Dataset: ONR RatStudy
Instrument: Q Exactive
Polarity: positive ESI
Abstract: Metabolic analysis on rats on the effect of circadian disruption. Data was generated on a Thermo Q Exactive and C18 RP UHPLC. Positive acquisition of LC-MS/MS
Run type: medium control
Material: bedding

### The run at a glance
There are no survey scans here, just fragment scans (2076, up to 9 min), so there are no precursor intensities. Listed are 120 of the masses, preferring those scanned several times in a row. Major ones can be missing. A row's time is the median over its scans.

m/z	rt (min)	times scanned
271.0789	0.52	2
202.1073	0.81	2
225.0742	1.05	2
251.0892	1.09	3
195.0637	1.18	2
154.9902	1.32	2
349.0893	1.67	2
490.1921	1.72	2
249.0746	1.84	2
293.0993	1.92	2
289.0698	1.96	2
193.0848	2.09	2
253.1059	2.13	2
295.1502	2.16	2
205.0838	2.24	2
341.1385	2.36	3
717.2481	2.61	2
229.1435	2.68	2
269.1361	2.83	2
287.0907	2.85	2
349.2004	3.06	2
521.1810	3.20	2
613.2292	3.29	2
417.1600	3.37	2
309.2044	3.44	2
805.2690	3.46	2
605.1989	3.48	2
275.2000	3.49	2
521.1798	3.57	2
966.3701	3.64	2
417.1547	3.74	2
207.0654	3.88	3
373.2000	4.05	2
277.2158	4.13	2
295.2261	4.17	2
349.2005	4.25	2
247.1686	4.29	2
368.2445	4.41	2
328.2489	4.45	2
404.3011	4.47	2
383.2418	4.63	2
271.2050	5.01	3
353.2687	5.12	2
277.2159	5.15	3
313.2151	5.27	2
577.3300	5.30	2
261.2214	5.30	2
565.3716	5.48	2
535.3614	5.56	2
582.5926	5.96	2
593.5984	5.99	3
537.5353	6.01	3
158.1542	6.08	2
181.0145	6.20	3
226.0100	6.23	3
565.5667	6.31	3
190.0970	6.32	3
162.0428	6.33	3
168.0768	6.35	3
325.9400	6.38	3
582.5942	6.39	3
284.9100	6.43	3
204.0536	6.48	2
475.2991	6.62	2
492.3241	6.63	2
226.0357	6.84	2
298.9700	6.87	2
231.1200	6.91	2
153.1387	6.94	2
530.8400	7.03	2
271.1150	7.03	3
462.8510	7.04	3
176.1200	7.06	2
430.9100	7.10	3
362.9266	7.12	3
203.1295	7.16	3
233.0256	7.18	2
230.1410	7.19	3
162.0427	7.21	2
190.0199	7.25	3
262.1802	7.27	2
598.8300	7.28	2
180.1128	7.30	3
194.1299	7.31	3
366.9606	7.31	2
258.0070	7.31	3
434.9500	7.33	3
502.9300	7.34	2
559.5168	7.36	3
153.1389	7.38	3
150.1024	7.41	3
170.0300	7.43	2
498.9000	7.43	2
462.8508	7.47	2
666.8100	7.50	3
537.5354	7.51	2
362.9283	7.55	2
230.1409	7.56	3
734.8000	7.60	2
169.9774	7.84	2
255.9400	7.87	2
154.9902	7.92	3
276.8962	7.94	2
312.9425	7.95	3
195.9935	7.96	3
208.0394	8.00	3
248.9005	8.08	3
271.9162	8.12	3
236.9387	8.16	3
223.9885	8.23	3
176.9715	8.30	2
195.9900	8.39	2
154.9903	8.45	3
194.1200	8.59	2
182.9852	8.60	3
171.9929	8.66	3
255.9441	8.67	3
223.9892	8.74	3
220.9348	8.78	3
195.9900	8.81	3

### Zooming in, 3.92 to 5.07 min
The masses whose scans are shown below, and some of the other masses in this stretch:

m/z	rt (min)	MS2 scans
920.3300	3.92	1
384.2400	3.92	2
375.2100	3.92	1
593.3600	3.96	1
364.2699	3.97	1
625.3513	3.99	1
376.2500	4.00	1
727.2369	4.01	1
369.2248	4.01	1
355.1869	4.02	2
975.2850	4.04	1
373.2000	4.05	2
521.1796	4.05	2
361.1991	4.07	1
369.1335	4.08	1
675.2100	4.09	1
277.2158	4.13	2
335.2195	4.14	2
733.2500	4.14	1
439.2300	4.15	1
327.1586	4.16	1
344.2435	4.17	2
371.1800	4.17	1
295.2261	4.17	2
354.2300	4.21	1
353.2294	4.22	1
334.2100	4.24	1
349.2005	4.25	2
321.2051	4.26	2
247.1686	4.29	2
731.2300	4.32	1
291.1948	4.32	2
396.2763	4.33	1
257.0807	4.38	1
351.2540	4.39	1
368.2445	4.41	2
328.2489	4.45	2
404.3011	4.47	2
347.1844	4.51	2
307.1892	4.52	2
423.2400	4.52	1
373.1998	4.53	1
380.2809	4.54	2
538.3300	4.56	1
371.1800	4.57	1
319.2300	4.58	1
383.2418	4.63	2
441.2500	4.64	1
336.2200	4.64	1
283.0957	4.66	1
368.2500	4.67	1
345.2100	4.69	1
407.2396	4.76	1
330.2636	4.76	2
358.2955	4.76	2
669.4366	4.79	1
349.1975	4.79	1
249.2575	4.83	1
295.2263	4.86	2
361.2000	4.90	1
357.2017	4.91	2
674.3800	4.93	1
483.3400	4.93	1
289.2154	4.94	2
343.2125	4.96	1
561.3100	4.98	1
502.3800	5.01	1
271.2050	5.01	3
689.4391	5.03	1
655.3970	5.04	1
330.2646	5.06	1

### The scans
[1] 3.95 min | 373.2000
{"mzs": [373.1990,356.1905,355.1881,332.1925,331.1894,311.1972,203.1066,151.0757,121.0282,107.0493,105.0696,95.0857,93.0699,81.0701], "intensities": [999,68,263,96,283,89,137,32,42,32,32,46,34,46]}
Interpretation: The ion is C20H30NaO5+. Estimated probability 0.99.
Peak assignments:
  373.1990 C20H30NaO5+ (precursor)
  355.1881 C20H28NaO4+ (loss of H2O)
  311.1972 C19H28NaO2+ (loss of CH2O3)
  203.1066 C13H15O2+ (loss of C7H15NaO3)
  151.0757 C9H11O2+
  121.0282 C7H5O2+
  107.0493 C7H7O+
  105.0696 C8H9+
  95.0857 C7H11+
  93.0699 C7H9+
  81.0701 C6H9+

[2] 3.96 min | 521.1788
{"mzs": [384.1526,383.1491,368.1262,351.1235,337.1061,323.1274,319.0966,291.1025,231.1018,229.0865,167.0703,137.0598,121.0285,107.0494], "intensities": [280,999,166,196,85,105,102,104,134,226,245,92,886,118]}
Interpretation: The ion is C29H29O9+. Estimated probability 0.93.
Peak assignments:
  383.1491 C22H23O6+ (loss of C7H6O3)
  368.1262 C21H20O6+•
  351.1235 C21H19O5+ (loss of C8H10O4)
  337.1061 C20H17O5+ (loss of C9H12O4)
  323.1274 C20H19O4+ (loss of C9H10O5)
  319.0966 C20H15O4+
  291.1025 C19H15O3+
  231.1018 C14H15O3+
  229.0865 C14H13O3+
  167.0703 C9H11O3+
  137.0598 C8H9O2+
  121.0285 C7H5O2+
  107.0494 C7H7O+

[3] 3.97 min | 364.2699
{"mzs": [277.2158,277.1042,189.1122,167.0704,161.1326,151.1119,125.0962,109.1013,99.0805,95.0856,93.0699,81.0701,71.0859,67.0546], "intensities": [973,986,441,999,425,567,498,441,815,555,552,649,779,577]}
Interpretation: Likely formula C18H34O6 ([M+NH4]+, ion C18H38NO6+). Estimated probability 0.93.
Peak assignments:
  189.1122 C9H17O4+ (loss of C9H21NO2)
  167.0704 C9H11O3+
  161.1326 C12H17+
  151.1119 C10H15O+
  125.0962 C8H13O+
  109.1013 C8H13+
  99.0805 C6H11O+
  95.0856 C7H11+
  93.0699 C7H9+
  81.0701 C6H9+
  71.0859 C5H11+
  67.0546 C5H7+

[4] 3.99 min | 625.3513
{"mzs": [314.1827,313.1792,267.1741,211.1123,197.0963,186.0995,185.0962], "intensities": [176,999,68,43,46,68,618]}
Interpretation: The ion is C40H49O6+. Estimated probability 0.97.
Peak assignments:
  313.1792 C20H25O3+
  267.1741 C19H23O+
  211.1123 C15H15O+
  197.0963 C14H13O+
  185.0962 C13H13O+

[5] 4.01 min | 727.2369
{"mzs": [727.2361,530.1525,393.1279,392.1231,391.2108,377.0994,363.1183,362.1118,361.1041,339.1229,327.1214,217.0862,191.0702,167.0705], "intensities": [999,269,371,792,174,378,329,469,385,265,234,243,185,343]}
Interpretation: Likely formula C38H40O13 ([M+Na]+, ion C38H40NaO13+). Estimated probability 0.95.
Peak assignments:
  727.2361 C38H40NaO13+ (precursor)
  377.0994 C20H18NaO6+
  361.1041 C20H18NaO5+
  217.0862 C13H13O3+
  191.0702 C11H11O3+
  167.0705 C9H11O3+

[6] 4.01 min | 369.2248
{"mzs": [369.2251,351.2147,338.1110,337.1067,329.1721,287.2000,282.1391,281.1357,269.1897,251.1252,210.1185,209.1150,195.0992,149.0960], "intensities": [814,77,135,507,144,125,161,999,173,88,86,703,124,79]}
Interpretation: Appears at about the same time as scan 3, and together they fit one molecule, C18H34O6, as [M+NH4]+ there and [M+Na]+ here. The ion is then C18H34NaO6+.
Peak assignments:
  369.2251 C18H34NaO6+ (precursor)
  351.2147 C18H32NaO5+ (loss of H2O)
  281.1357 C13H22NaO5+ (loss of C5H12O)
  251.1252 C12H20NaO4+ (loss of C6H14O2)
  209.1150 C10H18NaO3+ (loss of C8H16O3)
  195.0992 C9H16NaO3+ (loss of C9H18O3)
  149.0960 C10H13O+

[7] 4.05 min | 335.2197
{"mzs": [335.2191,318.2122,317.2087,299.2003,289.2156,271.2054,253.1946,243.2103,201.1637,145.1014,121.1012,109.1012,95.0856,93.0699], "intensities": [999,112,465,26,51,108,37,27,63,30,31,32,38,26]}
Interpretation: Best ion formula, uncertain: C20H31O4+. A better scan would help confirm this.

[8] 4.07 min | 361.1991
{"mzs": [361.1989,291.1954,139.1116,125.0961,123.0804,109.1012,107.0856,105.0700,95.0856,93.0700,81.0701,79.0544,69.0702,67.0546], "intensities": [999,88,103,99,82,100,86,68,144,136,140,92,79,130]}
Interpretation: Best ion formula, uncertain: C19H30NaO5+. Another ion of the same compound would help confirm this. Estimated probability 0.86.
Peak assignments:
  361.1989 C19H30NaO5+ (precursor)
  291.1954 C18H27O3+ (loss of CH3NaO2)
  139.1116 C9H15O+
  125.0961 C8H13O+
  123.0804 C8H11O+
  109.1012 C8H13+
  107.0856 C8H11+
  105.0700 C8H9+
  95.0856 C7H11+
  93.0700 C7H9+
  81.0701 C6H9+
  79.0544 C6H7+
  69.0702 C5H9+
  67.0546 C5H7+

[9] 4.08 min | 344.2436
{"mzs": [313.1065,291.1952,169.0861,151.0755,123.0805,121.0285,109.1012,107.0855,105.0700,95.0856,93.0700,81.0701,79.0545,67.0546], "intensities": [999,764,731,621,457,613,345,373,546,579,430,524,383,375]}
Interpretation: Likely formula C18H30O5 ([M+NH4]+, ion C18H34NO5+). Estimated probability 0.93.
Peak assignments:
  291.1952 C18H27O3+ (loss of 2 H2O + NH3)
  169.0861 C9H13O3+ (loss of C9H21NO2)
  151.0755 C9H11O2+
  123.0805 C8H11O+
  121.0285 C7H5O2+
  109.1012 C8H13+
  107.0855 C8H11+
  105.0700 C8H9+
  95.0856 C7H11+
  93.0700 C7H9+
  81.0701 C6H9+
  79.0545 C6H7+
  67.0546 C5H7+

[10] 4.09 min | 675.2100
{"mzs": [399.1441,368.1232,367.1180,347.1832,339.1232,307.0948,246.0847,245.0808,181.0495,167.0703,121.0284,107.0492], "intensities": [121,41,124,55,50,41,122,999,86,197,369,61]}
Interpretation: Best ion formula, uncertain: C36H35O13+. Estimated probability 0.61.
Peak assignments:
  399.1441 C22H23O7+
  367.1180 C21H19O6+
  347.1832 C20H27O5+
  339.1232 C20H19O5+
  307.0948 C19H15O4+
  245.0808 C14H13O4+
  181.0495 C9H9O4+
  167.0703 C9H11O3+
  121.0284 C7H5O2+
  107.0492 C7H7O+

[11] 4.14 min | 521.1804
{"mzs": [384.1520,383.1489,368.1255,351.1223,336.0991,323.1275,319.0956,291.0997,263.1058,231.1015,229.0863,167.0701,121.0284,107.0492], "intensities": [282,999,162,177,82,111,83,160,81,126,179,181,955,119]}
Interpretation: Likely formula C29H28O9 ([M+H]+, ion C29H29O9+). Estimated probability 0.70.
Peak assignments:
  383.1489 C22H23O6+ (loss of C7H6O3)
  368.1255 C21H20O6+•
  351.1223 C21H19O5+ (loss of C8H10O4)
  323.1275 C20H19O4+ (loss of C9H10O5)
  319.0956 C20H15O4+
  291.0997 C19H15O3+
  263.1058 C18H15O2+
  231.1015 C14H15O3+
  229.0863 C14H13O3+
  167.0701 C9H11O3+
  121.0284 C7H5O2+
  107.0492 C7H7O+

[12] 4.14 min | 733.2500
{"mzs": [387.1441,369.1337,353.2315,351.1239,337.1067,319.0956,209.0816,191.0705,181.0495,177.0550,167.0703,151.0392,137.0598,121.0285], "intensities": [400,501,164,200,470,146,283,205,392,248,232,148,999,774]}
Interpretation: Tentative formulas, best first: C39H41O14+, score 0.27; C27H45N2O21+, score 0.22.

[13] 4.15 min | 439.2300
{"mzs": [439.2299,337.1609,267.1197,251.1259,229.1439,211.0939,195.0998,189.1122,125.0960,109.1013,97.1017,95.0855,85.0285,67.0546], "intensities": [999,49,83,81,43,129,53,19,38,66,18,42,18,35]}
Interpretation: Likely formula C21H36O8 ([M+Na]+, ion C21H36NaO8+). Estimated probability 0.93.
Peak assignments:
  439.2299 C21H36NaO8+ (precursor)
  337.1609 C16H26NaO6+ (loss of C5H10O2)
  267.1197 C12H20NaO5+ (loss of C9H16O3)
  251.1259 C12H20NaO4+ (loss of C9H16O4)
  229.1439 C12H21O4+
  211.0939 C9H16NaO4+
  195.0998 C9H16NaO3+
  189.1122 C9H17O4+
  125.0960 C8H13O+
  109.1013 C8H13+
  97.1017 C7H13+
  95.0855 C7H11+
  85.0285 C4H5O2+
  67.0546 C5H7+

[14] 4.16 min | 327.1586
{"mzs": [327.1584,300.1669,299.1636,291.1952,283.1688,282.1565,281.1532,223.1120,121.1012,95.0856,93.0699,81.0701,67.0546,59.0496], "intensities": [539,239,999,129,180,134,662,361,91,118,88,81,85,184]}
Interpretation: The ion is C20H23O4+. Estimated probability 1.00.
Peak assignments:
  327.1584 C20H23O4+ (precursor)
  299.1636 C19H23O3+ (loss of CO)
  283.1688 C19H23O2+ (loss of CO2)
  281.1532 C19H21O2+ (loss of CH2O2)
  223.1120 C16H15O+ (loss of C4H8O3)
  121.1012 C9H13+
  95.0856 C7H11+
  93.0699 C7H9+
  81.0701 C6H9+
  67.0546 C5H7+
  59.0496 C3H7O+

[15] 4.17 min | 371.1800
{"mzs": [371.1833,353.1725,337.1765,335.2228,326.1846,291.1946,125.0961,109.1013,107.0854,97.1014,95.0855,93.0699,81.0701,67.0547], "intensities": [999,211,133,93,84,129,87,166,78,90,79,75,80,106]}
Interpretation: Appears at about the same time as scan 9, and together they fit one molecule, C18H30O5, as [M+NH4]+ there and [M+2Na-H]+ here. Going by this scan only: Likely formula C20H28O5 ([M+Na]+, ion C20H28NaO5+). Estimated probability 0.96.
Peak assignments:
  371.1833 C20H28NaO5+ (precursor)
  353.1725 C20H26NaO4+ (loss of H2O)
  326.1846 C19H27NaO3+•
  125.0961 C8H13O+
  109.1013 C8H13+
  107.0854 C8H11+
  97.1014 C7H13+
  95.0855 C7H11+
  93.0699 C7H9+
  81.0701 C6H9+
  67.0547 C5H7+

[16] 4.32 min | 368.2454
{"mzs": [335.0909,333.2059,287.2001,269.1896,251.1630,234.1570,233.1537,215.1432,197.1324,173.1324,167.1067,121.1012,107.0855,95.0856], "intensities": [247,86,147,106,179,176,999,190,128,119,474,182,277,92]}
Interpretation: Best ion formula, uncertain: C20H34NO5+. Estimated probability 0.74.
Peak assignments:
  333.2059 C20H29O4+ (loss of H2O + NH3)
  287.2001 C19H27O2+
  269.1896 C19H25O+
  251.1630 C15H23O3+ (loss of C5H11NO2)
  233.1537 C15H21O2+ (loss of C5H13NO3)
  197.1324 C15H17+
  173.1324 C13H17+ (loss of C7H17NO5)
  167.1067 C10H15O2+
  121.1012 C9H13+
  107.0855 C8H11+
  95.0856 C7H11+

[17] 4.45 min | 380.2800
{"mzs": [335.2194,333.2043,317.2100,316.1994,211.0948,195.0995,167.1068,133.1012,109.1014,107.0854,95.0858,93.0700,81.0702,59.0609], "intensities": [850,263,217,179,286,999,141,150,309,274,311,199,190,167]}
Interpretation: The ion is C22H38NO4+. A better scan would help confirm this.

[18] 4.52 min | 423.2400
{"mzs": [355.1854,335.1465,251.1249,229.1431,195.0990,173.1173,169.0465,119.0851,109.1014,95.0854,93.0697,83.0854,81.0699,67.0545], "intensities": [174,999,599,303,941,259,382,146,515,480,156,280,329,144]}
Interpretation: By mass alone: 119.0851 C9H11+, 109.1014 C8H13+, 95.0854 C7H11+, 93.0697 C7H9+, 83.0854 C6H11+, 81.0699 C6H9+, 67.0545 C5H7+.

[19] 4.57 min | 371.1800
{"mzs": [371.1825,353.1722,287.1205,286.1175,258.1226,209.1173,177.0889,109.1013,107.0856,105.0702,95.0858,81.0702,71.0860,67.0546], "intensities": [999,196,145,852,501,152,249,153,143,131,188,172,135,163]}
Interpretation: By mass alone: 109.1013 C8H13+, 107.0856 C8H11+, 105.0702 C8H9+, 95.0858 C7H11+, 81.0702 C6H9+, 71.0860 C5H11+, 67.0546 C5H7+. Tentative formulas, best first: C17H27N2O7+, score 0.42.

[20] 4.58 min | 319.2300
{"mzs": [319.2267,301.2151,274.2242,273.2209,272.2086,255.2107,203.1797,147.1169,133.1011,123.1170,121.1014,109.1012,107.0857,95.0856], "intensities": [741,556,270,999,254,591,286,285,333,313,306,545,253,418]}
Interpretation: By mass alone: 109.1012 C8H13+, 107.0857 C8H11+, 95.0856 C7H11+.

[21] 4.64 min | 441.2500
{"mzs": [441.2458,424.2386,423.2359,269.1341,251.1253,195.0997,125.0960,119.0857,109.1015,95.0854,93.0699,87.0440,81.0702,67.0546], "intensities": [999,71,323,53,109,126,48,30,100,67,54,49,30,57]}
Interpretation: By mass alone: 119.0857 C9H11+, 109.1015 C8H13+, 95.0854 C7H11+, 93.0699 C7H9+, 87.0440 C4H7O2+, 81.0702 C6H9+, 67.0546 C5H7+.

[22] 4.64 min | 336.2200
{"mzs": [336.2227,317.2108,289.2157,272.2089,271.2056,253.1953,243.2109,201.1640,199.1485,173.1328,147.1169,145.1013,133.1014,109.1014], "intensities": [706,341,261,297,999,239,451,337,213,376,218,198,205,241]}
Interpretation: By mass alone: 173.1328 C13H17+, 147.1169 C11H15+, 145.1013 C11H13+, 133.1014 C10H13+, 109.1014 C8H13+.

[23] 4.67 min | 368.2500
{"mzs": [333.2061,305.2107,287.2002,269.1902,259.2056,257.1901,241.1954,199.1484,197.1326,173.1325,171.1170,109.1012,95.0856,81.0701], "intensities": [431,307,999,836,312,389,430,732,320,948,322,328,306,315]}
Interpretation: By mass alone: 109.1012 C8H13+, 95.0856 C7H11+, 81.0701 C6H9+.

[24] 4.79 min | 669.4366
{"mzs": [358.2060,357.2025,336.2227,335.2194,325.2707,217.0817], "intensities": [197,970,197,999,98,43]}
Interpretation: Best ion formula, uncertain: C40H61O8+. Another ion of the same compound would help confirm this.

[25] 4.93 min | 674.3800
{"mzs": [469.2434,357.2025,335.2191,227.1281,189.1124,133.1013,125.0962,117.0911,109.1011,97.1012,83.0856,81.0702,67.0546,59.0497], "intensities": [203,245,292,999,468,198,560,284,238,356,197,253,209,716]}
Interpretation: By mass alone: 133.1013 C10H13+, 109.1011 C8H13+, 97.1012 C7H13+, 83.0856 C6H11+, 81.0702 C6H9+, 67.0546 C5H7+, 59.0497 C3H7O+.

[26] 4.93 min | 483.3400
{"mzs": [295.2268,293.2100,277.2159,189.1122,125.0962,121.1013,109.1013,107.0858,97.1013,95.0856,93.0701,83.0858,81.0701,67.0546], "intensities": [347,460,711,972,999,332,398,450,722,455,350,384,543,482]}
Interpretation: Best ion formula, uncertain: C26H47N2O6+. The call may need more than this one scan. Estimated probability 0.51.
Chance of each structure for C26H43NO6 [M+NH4]+:
  glycohyocholic acid, CC(CCC(=O)NCC(=O)O)C1CCC2C3C(O)C(O)C4CC(O)CCC4(C)C3CCC12C: 7%
  CC(CCC(=O)NCC(=O)O)C1CCC2C3(O)CCC4CC(O)CCC4(C)C3CC(O)C12C: 3%
  glycocholic acid, CC(CCC(=O)NCC(=O)O)C1CCC2C3C(O)CC4CC(O)CCC4(C)C3CC(O)C12C: 3%
  none of these: 87%
Peak assignments:
  295.2268 C18H31O3+ (loss of C8H16N2O3)
  293.2100 C18H29O3+ (loss of C8H18N2O3)
  277.2159 C18H29O2+
  189.1122 C9H17O4+
  125.0962 C8H13O+
  121.1013 C9H13+
  109.1013 C8H13+
  107.0858 C8H11+
  97.1013 C7H13+
  95.0856 C7H11+
  93.0701 C7H9+
  83.0858 C6H11+
  81.0701 C6H9+
  67.0546 C5H7+

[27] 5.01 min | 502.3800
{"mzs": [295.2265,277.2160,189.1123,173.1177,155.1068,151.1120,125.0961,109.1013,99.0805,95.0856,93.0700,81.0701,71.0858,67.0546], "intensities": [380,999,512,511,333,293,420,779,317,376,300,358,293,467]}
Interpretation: By mass alone: 109.1013 C8H13+, 95.0856 C7H11+, 93.0700 C7H9+, 81.0701 C6H9+, 71.0858 C5H11+, 67.0546 C5H7+.

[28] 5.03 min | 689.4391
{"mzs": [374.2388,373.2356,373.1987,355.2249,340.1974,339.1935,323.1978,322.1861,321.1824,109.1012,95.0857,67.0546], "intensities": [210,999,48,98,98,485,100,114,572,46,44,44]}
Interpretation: Tentative formulas, best first: C36H66O10P+, score 0.15.

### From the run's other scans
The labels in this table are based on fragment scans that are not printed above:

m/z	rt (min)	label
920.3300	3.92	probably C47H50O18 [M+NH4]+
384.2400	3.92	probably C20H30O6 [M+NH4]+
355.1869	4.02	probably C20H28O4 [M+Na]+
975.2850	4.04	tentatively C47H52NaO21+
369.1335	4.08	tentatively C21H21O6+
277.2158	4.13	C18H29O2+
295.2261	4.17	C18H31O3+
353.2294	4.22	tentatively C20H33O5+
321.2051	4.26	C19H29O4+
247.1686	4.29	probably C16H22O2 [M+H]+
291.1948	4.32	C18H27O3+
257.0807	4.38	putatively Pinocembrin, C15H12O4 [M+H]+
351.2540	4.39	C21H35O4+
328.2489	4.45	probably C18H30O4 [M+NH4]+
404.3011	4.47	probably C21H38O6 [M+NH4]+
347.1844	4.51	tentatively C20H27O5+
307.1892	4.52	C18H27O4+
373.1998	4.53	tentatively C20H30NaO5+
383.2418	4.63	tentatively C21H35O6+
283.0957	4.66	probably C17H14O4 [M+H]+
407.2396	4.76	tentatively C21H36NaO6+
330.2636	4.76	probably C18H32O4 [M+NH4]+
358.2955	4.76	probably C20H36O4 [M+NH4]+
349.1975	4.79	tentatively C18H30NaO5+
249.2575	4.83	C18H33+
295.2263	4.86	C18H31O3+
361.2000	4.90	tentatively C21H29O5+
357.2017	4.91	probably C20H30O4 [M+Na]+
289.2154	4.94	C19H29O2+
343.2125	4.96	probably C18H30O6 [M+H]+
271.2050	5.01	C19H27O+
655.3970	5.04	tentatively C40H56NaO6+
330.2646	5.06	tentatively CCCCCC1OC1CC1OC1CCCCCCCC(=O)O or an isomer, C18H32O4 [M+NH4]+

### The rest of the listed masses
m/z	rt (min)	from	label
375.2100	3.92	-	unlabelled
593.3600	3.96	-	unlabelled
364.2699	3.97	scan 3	probably C18H34O6 [M+NH4]+
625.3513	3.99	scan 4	C40H49O6+
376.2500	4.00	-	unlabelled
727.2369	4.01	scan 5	probably C38H40O13 [M+Na]+
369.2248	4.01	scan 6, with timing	probably [M+Na]+ of the molecule that gives 364.2699 (C18H34O6)
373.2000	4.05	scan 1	C20H30NaO5+
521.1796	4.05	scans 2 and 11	probably C29H28O9 [M+H]+
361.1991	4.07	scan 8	tentatively C19H30NaO5+
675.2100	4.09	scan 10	tentatively C36H35O13+
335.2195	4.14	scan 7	tentatively C20H31O4+
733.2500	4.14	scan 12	unlabelled
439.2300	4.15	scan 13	probably C21H36O8 [M+Na]+
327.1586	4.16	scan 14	C20H23O4+
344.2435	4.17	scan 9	probably C18H30O5 [M+NH4]+
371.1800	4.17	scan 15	probably C20H28O5 [M+Na]+
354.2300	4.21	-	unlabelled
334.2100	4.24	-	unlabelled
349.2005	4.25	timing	probably [M+H]+ of the molecule that gives 371.1800 (C20H28O5)
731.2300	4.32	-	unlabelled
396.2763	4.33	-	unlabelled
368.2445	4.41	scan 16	tentatively C20H34NO5+
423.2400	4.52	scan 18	unlabelled
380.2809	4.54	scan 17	probably C22H38NO4+
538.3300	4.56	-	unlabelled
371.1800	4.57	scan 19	unlabelled
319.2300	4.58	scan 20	unlabelled
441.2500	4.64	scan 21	unlabelled
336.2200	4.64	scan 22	unlabelled
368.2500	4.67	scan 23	unlabelled
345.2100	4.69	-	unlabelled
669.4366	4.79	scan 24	tentatively C40H61O8+
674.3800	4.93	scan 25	unlabelled
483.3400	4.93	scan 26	tentatively C26H47N2O6+
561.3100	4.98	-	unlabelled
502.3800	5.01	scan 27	unlabelled
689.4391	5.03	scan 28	unlabelled

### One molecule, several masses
- At 3.97 min, 2 masses probably come from one molecule, C18H34O6: 364.2699 [M+NH4]+ and 369.2248 [M+Na]+.
- At 4.17 min, 2 masses probably come from one molecule, C20H28O5: 371.1800 [M+Na]+ and 349.2005 [M+H]+.